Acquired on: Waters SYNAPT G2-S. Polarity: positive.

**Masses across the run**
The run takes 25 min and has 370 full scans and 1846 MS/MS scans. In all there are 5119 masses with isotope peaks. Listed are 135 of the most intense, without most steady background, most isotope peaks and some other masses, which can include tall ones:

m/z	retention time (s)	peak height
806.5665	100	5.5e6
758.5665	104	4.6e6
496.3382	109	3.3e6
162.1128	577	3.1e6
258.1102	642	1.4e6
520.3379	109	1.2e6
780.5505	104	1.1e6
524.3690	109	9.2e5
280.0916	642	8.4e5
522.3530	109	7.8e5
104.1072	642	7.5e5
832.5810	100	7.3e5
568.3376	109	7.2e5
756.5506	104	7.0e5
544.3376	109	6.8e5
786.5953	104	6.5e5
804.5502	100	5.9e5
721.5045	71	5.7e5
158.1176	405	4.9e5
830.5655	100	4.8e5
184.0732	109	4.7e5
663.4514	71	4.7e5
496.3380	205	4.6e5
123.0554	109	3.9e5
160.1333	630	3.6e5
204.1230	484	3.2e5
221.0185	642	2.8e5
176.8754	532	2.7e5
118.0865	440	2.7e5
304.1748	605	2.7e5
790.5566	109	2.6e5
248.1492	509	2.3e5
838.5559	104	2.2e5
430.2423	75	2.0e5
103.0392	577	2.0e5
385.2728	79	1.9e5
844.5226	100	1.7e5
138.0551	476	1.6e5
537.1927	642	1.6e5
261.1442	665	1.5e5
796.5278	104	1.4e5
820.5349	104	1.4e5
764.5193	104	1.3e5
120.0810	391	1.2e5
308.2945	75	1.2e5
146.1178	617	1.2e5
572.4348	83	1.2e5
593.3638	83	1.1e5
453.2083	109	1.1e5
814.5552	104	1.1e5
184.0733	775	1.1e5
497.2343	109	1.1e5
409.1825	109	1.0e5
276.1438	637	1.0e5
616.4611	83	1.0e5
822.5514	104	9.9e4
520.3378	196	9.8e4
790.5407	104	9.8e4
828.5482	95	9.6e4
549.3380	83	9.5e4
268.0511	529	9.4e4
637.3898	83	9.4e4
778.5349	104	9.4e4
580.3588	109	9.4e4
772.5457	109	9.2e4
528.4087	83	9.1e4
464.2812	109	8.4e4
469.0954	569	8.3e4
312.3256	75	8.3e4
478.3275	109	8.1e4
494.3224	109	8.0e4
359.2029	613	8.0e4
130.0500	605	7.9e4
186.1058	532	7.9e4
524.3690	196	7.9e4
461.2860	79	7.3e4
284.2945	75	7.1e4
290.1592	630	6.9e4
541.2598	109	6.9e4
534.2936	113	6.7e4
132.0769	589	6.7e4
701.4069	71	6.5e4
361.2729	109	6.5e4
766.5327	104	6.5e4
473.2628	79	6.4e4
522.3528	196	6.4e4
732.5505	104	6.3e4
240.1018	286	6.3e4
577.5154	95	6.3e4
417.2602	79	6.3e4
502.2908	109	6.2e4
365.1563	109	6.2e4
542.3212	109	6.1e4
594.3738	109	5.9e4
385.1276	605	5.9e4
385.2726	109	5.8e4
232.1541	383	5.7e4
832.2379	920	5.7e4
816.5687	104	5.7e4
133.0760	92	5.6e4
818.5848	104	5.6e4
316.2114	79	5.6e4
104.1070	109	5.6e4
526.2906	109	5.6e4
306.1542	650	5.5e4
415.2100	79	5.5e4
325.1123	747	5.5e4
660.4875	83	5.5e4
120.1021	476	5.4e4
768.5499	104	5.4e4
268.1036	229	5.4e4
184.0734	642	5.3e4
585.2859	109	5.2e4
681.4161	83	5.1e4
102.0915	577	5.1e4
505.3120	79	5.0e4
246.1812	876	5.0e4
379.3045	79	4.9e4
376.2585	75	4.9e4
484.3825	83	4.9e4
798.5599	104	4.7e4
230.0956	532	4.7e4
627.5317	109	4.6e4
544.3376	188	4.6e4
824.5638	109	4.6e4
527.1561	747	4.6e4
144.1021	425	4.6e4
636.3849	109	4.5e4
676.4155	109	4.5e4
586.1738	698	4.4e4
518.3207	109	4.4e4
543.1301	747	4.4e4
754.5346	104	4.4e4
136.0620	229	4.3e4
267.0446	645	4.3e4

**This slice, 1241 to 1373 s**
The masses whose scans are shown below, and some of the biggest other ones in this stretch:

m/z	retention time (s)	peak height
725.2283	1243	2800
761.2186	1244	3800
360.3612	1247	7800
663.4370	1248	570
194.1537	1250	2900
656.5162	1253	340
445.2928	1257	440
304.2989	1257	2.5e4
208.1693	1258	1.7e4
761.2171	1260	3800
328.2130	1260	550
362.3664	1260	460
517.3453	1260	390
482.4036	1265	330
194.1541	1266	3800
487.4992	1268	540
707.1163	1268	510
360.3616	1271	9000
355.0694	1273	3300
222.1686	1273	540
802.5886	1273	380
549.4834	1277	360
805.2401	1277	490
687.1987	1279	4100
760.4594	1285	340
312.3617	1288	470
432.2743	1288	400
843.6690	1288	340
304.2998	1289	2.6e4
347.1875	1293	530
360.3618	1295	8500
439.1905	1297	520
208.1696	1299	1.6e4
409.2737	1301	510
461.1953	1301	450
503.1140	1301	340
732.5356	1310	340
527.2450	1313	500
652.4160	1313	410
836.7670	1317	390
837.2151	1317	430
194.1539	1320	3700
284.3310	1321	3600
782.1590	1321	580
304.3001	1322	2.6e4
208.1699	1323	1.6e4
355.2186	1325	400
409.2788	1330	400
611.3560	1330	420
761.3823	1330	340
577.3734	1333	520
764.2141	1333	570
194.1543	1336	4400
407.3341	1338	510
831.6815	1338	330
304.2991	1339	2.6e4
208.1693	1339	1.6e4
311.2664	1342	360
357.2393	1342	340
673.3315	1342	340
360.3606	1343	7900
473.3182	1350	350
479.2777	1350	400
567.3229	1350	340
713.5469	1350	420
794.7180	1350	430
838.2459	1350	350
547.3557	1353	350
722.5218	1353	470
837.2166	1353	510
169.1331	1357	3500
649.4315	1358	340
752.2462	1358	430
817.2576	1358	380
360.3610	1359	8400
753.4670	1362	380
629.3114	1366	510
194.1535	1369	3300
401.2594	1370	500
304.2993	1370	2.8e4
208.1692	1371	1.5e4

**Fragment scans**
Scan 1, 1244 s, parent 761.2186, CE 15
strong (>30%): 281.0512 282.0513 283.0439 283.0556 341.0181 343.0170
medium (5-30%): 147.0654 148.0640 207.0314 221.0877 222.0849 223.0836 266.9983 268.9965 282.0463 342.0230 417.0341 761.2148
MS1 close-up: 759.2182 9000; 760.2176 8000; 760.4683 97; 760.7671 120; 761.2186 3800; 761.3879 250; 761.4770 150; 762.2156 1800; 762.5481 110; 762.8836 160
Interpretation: Likely siloxane background ion. Confidence 0.95.

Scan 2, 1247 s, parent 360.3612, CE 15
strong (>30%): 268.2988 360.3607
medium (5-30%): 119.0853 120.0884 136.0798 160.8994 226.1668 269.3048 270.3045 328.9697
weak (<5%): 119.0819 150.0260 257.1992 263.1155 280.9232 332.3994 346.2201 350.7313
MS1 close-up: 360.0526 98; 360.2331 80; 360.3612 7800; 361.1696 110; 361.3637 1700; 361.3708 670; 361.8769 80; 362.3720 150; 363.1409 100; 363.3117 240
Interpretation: Tentatively Cetalkonium, CCCCCCCCCCCCCCCC[N+](C)(C)Cc1ccccc1 or a related isomer (C25H46N, [M]+). Confidence 0.61. Class: Benzene and substituted derivatives.
Assigned peaks:
  360.3607 = C25H46N+ (precursor)
  268.2988 = C18H38N+ loss of C7H8
  119.0853 = C9H11+

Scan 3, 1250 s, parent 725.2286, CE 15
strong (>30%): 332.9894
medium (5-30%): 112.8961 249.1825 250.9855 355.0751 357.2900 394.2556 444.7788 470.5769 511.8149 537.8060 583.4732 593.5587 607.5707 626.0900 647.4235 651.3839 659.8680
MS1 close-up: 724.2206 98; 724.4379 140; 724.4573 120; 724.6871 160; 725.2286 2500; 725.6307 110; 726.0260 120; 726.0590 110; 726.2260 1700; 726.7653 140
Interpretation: Best ion formula, uncertain: C33H41O18+. A better scan would help confirm this. Some main peaks are unassigned, so the spectrum may be mixed.

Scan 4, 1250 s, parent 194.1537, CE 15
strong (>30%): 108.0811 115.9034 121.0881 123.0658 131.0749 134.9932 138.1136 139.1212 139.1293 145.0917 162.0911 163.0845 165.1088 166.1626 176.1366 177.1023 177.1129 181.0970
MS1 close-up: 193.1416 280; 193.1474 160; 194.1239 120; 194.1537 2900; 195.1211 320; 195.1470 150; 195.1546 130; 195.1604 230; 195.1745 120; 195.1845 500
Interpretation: Best ion formula, uncertain: C12H20NO+. A better scan would help confirm this. Some main peaks are unassigned, so the spectrum may be mixed.

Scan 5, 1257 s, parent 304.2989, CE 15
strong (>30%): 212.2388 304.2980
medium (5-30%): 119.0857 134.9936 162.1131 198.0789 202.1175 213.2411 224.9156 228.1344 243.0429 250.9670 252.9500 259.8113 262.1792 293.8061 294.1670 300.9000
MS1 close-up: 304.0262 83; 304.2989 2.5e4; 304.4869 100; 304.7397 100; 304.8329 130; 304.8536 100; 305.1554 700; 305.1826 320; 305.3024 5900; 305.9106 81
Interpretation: Tentatively Benzododecinium, CCCCCCCCCCCC[N+](C)(C)Cc1ccccc1 or a related isomer (C21H38N, [M]+). Confidence 0.57. Class: Benzene and substituted derivatives.
Assigned peaks:
  304.2980 = C21H38N+ (precursor)
  212.2388 = C14H30N+ loss of C7H8
  119.0857 = C9H11+ loss of C12H27N

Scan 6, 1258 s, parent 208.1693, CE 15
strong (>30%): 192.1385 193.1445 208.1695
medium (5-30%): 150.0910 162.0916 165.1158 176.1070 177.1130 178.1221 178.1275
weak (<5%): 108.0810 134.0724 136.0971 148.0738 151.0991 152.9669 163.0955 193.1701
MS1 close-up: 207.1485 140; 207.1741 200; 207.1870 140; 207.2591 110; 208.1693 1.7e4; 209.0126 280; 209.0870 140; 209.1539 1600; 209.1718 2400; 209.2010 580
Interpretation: Best ion formula, uncertain: C13H22NO+. This ion alone may not settle the call. Confidence 0.76.
Assigned peaks:
  208.1695 = C13H22NO+ (precursor)
  192.1385 = C12H18NO+ loss of CH4
  178.1221 = C11H16NO+ loss of C2H6
  165.1158 = C10H15NO+•
  150.0910 = C9H12NO+ loss of C4H10
  108.0810 = C7H10N+ loss of C6H12O

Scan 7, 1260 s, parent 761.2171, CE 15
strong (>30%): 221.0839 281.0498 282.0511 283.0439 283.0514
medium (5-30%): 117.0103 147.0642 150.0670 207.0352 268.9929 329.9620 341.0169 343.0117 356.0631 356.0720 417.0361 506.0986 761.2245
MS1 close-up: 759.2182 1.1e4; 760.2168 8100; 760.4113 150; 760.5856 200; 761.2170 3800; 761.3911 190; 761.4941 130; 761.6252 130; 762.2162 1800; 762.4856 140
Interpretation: Likely siloxane background ion. A better scan would help confirm this. Confidence 0.93.

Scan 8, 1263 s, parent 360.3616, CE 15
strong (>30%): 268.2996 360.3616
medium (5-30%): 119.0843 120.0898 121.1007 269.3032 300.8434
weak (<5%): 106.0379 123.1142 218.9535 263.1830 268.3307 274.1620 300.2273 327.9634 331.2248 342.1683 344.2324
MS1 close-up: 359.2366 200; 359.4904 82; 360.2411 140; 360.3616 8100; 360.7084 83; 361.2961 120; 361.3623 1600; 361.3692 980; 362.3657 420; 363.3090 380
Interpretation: Tentatively Cetalkonium, CCCCCCCCCCCCCCCC[N+](C)(C)Cc1ccccc1 or a related isomer (C25H46N, [M]+). Confidence 0.61. Class: Benzene and substituted derivatives.
Assigned peaks:
  360.3616 = C25H46N+ (precursor)
  268.2996 = C18H38N+ loss of C7H8
  121.1007 = C9H13+

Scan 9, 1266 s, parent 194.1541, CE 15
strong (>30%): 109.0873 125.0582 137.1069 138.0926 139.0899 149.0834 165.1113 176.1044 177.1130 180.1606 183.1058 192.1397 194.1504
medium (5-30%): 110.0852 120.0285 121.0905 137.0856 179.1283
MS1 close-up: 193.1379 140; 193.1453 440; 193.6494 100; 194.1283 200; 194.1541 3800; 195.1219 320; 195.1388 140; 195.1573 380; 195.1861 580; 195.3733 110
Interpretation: Best ion formula, uncertain: C12H20NO+. Some main peaks are unassigned, so the spectrum may be mixed.

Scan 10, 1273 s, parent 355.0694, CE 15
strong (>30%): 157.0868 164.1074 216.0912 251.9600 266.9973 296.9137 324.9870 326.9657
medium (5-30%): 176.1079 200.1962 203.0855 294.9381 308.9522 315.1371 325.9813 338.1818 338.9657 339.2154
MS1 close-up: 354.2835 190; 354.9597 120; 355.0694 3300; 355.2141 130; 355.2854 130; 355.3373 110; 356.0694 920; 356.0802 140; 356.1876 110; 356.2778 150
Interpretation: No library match. No confident formula. Low-mass fragments fit 157.0868 C8H13O3+.

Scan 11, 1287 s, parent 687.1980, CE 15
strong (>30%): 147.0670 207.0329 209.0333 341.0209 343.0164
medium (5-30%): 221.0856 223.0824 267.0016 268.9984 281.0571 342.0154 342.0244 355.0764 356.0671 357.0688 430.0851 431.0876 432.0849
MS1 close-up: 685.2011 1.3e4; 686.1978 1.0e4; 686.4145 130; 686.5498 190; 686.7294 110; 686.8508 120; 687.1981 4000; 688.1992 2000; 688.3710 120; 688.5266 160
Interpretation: Likely siloxane background ion. A better scan would help confirm this. Confidence 0.93.

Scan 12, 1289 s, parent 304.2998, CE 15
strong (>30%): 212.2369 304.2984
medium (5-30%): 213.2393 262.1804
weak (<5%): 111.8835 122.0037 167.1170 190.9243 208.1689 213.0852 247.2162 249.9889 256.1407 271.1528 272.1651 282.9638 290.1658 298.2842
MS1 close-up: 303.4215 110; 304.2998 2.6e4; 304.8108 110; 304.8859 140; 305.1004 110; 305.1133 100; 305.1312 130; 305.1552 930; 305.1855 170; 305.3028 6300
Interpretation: Tentatively Benzododecinium, CCCCCCCCCCCC[N+](C)(C)Cc1ccccc1 or a related isomer (C21H38N, [M]+). Confidence 0.57.
Assigned peaks:
  304.2984 = C21H38N+ (precursor)
  212.2369 = C14H30N+ loss of C7H8

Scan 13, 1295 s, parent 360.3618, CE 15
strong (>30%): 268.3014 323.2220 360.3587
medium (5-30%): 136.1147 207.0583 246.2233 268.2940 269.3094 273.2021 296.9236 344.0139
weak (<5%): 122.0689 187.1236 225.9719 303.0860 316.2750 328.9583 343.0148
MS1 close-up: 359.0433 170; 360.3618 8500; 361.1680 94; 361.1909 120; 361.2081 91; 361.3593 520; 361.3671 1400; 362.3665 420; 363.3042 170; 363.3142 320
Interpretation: Best ion formula, uncertain: C25H46N+.

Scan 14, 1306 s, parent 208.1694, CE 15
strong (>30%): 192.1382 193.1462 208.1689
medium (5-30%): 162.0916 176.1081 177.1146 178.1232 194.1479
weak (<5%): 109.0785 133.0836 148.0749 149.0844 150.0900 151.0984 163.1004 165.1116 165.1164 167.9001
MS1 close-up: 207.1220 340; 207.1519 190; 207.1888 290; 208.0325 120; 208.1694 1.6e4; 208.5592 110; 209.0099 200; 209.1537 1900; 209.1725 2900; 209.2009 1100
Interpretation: Best ion formula, uncertain: C13H22NO+. Confidence 0.57.
Candidates for C13H21NO [M+H]+, with the chance of each:
  0.13 CC(C)(C)c1ccc(O)c(C(C)(C)C)n1 (in silico)
  0.87 not listed
Assigned peaks:
  208.1689 = C13H22NO+ (precursor)
  193.1462 = C12H19NO+•
  192.1382 = C12H18NO+ loss of CH4
  178.1232 = C11H16NO+ loss of C2H6

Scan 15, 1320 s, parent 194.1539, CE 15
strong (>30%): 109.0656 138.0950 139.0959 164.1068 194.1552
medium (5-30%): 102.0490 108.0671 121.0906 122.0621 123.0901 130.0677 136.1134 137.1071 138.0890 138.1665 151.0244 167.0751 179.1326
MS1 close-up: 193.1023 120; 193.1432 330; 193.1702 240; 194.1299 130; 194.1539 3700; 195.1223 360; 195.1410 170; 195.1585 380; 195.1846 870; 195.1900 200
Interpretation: Best ion formula, uncertain: C12H20NO+. A better scan would help confirm this. Some main peaks are unassigned, so the spectrum may be mixed.

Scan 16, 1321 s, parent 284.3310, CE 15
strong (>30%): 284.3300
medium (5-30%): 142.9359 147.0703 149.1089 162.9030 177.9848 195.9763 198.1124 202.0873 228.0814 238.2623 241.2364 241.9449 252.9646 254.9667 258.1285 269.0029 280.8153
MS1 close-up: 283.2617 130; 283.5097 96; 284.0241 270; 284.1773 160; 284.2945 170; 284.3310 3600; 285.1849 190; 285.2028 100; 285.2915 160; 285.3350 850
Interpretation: Best ion formula, uncertain: C19H42N+. A better scan would help confirm this.

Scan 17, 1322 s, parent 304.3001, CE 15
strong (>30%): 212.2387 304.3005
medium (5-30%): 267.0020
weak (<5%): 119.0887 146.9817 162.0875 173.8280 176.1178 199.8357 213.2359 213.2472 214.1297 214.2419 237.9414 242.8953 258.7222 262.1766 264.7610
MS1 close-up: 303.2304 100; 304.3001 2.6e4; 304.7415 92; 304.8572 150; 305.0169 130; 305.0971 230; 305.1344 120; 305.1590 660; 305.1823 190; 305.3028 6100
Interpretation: Tentatively Benzododecinium, CCCCCCCCCCCC[N+](C)(C)Cc1ccccc1 or a related isomer (C21H38N, [M]+). Confidence 0.57. Class: Benzene and substituted derivatives.
Assigned peaks:
  304.3005 = C21H38N+ (precursor)
  212.2387 = C14H30N+ loss of C7H8

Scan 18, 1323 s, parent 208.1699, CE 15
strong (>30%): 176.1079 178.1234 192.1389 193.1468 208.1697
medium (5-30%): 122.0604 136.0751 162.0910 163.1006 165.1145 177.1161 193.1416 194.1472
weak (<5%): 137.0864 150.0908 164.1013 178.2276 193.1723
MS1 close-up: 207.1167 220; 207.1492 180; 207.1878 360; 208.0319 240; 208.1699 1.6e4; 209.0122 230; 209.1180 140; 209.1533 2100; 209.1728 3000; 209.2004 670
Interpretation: Best ion formula, uncertain: C13H22NO+. Confidence 0.57.
Candidates for C13H21NO [M+H]+, with the chance of each:
  0.13 CC(C)(C)c1ccc(O)c(C(C)(C)C)n1 (in silico)
  0.87 not listed
Assigned peaks:
  208.1697 = C13H22NO+ (precursor)
  193.1468 = C12H19NO+•
  192.1389 = C12H18NO+ loss of CH4
  178.1234 = C11H16NO+ loss of C2H6
  136.0751 = C8H10NO+ loss of C5H12
  122.0604 = C7H8NO+ loss of C6H14

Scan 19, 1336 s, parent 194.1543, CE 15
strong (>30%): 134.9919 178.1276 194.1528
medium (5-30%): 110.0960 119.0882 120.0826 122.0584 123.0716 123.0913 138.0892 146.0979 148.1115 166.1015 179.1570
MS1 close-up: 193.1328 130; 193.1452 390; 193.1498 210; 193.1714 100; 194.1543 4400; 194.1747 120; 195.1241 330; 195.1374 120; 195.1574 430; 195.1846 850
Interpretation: Best ion formula, uncertain: C12H20NO+. A better scan would help confirm this. Some main peaks are unassigned, so the spectrum may be mixed.

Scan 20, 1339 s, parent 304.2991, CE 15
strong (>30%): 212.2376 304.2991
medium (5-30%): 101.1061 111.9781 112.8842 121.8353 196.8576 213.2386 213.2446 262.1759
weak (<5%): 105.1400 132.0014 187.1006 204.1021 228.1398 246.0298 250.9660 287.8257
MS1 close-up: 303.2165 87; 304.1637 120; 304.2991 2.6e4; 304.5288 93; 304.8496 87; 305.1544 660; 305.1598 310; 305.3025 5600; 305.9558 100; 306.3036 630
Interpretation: Tentatively Benzododecinium, CCCCCCCCCCCC[N+](C)(C)Cc1ccccc1 or a related isomer (C21H38N, [M]+). Confidence 0.57. Class: Benzene and substituted derivatives.
Assigned peaks:
  304.2991 = C21H38N+ (precursor)
  212.2376 = C14H30N+ loss of C7H8

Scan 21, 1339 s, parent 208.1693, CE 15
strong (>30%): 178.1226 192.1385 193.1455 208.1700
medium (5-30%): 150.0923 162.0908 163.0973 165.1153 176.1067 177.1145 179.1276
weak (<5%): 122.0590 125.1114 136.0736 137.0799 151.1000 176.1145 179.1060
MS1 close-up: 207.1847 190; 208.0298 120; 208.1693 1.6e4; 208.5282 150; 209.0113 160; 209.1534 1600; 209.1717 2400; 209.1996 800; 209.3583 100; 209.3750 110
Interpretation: Best ion formula, uncertain: C13H22NO+. Confidence 0.57.
Candidates for C13H21NO [M+H]+, with the chance of each:
  0.13 CC(C)(C)c1ccc(O)c(C(C)(C)C)n1 (in silico)
  0.87 not listed
Assigned peaks:
  208.1700 = C13H22NO+ (precursor)
  193.1455 = C12H19NO+•
  192.1385 = C12H18NO+ loss of CH4
  178.1226 = C11H16NO+ loss of C2H6
  165.1153 = C10H15NO+•
  150.0923 = C9H12NO+ loss of C4H10

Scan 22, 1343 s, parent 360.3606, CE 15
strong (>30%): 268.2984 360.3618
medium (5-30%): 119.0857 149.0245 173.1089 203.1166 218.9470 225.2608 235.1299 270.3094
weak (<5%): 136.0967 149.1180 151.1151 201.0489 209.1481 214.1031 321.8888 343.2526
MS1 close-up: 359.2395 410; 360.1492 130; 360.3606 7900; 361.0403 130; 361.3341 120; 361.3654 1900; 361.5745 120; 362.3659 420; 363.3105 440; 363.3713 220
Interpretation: Tentatively Cetalkonium, CCCCCCCCCCCCCCCC[N+](C)(C)Cc1ccccc1 or a related isomer (C25H46N, [M]+). Confidence 0.61. Class: Benzene and substituted derivatives.
Assigned peaks:
  360.3618 = C25H46N+ (precursor)
  268.2984 = C18H38N+ loss of C7H8
  119.0857 = C9H11+

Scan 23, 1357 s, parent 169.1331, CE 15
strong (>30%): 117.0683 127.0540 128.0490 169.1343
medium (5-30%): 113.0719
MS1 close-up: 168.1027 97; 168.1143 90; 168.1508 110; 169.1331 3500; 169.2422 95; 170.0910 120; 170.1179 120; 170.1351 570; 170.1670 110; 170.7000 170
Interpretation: Best ion formula, uncertain: C9H17N2O+. A better scan would help confirm this. Some main peaks are unassigned, so the spectrum may be mixed.

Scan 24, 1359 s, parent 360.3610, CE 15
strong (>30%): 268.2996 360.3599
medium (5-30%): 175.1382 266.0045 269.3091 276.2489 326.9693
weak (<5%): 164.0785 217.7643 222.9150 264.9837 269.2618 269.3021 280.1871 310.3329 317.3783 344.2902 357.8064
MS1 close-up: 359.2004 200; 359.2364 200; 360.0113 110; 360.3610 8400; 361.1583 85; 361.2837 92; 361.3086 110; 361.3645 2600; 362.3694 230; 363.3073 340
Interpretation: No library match. Ranked ion formulas (unconfirmed): C25H46N+ 0.10.

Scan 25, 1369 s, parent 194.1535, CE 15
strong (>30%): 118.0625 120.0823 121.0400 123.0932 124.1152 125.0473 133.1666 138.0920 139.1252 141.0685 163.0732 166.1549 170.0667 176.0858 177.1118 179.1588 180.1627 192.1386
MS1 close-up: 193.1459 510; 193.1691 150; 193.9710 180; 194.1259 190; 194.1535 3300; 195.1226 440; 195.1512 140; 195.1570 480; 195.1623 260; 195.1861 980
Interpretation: Best ion formula, uncertain: C12H20NO+. Some main peaks are unassigned, so the spectrum may be mixed.

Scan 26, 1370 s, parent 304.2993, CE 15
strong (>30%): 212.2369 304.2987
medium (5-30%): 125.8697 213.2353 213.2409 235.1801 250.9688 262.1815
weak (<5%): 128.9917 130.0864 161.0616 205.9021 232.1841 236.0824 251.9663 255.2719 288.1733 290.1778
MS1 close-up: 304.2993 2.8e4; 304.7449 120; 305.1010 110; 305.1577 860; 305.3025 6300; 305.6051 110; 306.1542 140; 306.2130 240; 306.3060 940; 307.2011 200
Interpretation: Tentatively Benzododecinium, CCCCCCCCCCCC[N+](C)(C)Cc1ccccc1 or a related isomer (C21H38N, [M]+). Confidence 0.57. Class: Benzene and substituted derivatives.
Assigned peaks:
  304.2987 = C21H38N+ (precursor)
  212.2369 = C14H30N+ loss of C7H8

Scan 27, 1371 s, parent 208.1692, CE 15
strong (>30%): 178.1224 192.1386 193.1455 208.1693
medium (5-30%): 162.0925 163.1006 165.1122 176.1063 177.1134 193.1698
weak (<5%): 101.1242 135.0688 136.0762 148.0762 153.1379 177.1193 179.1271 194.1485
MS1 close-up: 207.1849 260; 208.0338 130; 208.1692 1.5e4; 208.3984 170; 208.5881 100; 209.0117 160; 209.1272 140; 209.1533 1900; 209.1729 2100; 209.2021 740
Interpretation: Best ion formula, uncertain: C13H22NO+. Confidence 0.57.
Candidates for C13H21NO [M+H]+, with the chance of each:
  0.13 CC(C)(C)c1ccc(O)c(C(C)(C)C)n1 (in silico)
  0.87 not listed
Assigned peaks:
  208.1693 = C13H22NO+ (precursor)
  193.1455 = C12H19NO+•
  192.1386 = C12H18NO+ loss of CH4
  178.1224 = C11H16NO+ loss of C2H6
  136.0762 = C8H10NO+ loss of C5H12

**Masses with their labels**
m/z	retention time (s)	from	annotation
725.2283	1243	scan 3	tentatively C33H41O18+ (the spectrum may be mixed)
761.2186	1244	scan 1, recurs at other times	probably a siloxane background ion (perhaps background, or a peak's tail)
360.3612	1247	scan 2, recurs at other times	tentatively Cetalkonium or an isomer, C25H46N [M]+, usually a lab contaminant (perhaps background, or a peak's tail)
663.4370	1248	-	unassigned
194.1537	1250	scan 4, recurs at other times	tentatively C12H20NO+ (the spectrum may be mixed) (perhaps background, or a peak's tail)
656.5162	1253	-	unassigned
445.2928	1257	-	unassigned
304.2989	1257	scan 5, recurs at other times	tentatively Benzododecinium or an isomer, C21H38N [M]+, usually a lab contaminant (perhaps background, or a peak's tail)
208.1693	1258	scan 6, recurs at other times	tentatively C13H22NO+ (perhaps background, or a peak's tail)
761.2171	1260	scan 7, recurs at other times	probably a siloxane background ion (perhaps background, or a peak's tail)
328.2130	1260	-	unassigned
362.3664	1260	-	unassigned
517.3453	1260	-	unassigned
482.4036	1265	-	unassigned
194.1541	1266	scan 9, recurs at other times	tentatively C12H20NO+ (the spectrum may be mixed) (perhaps background, or a peak's tail)
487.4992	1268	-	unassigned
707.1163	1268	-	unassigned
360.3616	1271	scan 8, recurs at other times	tentatively Cetalkonium or an isomer, C25H46N [M]+, usually a lab contaminant (perhaps background, or a peak's tail)
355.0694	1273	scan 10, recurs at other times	unassigned (perhaps background, or a peak's tail)
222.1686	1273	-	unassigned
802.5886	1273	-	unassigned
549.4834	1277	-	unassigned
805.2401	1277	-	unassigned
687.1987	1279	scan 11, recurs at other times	probably a siloxane background ion (perhaps background, or a peak's tail)
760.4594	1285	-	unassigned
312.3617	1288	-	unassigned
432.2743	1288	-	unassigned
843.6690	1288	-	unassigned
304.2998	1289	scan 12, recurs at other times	tentatively Benzododecinium or an isomer, C21H38N [M]+, usually a lab contaminant (perhaps background, or a peak's tail)
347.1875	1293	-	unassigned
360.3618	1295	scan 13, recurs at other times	tentatively C25H46N+ (perhaps background, or a peak's tail)
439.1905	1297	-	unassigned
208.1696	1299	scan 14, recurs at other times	tentatively C13H22NO+ (perhaps background, or a peak's tail)
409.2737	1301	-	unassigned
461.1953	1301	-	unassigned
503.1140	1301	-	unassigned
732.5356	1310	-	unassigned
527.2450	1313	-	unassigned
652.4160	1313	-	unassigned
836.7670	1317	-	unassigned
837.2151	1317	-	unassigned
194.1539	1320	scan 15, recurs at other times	tentatively C12H20NO+ (the spectrum may be mixed) (perhaps background, or a peak's tail)
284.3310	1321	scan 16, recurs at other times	tentatively C19H42N+ (perhaps background, or a peak's tail)
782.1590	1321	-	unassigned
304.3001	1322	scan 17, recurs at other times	tentatively Benzododecinium or an isomer, C21H38N [M]+, usually a lab contaminant (perhaps background, or a peak's tail)
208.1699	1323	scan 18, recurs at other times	tentatively C13H22NO+ (perhaps background, or a peak's tail)
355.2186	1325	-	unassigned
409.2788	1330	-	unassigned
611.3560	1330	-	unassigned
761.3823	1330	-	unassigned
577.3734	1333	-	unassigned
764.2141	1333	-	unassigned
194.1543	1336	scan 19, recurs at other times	tentatively C12H20NO+ (the spectrum may be mixed) (perhaps background, or a peak's tail)
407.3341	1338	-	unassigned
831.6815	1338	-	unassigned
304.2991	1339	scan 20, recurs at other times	tentatively Benzododecinium or an isomer, C21H38N [M]+, usually a lab contaminant (perhaps background, or a peak's tail)
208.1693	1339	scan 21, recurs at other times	tentatively C13H22NO+ (perhaps background, or a peak's tail)
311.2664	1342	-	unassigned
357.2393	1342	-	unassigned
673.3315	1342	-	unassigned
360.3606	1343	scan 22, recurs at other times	tentatively Cetalkonium or an isomer, C25H46N [M]+, usually a lab contaminant (perhaps background, or a peak's tail)
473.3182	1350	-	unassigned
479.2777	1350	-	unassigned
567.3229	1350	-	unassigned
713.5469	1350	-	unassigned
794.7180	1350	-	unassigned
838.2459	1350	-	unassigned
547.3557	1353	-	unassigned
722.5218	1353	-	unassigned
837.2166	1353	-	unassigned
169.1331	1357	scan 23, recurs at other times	tentatively C9H17N2O+ (the spectrum may be mixed) (perhaps background, or a peak's tail)
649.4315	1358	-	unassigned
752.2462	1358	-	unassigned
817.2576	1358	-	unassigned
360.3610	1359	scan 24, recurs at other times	unassigned (perhaps background, or a peak's tail)
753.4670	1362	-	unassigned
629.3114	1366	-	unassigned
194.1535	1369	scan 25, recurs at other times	tentatively C12H20NO+ (the spectrum may be mixed) (perhaps background, or a peak's tail)
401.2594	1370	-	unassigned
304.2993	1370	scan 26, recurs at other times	tentatively Benzododecinium or an isomer, C21H38N [M]+, usually a lab contaminant (perhaps background, or a peak's tail)
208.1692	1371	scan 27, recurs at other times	tentatively C13H22NO+ (perhaps background, or a peak's tail)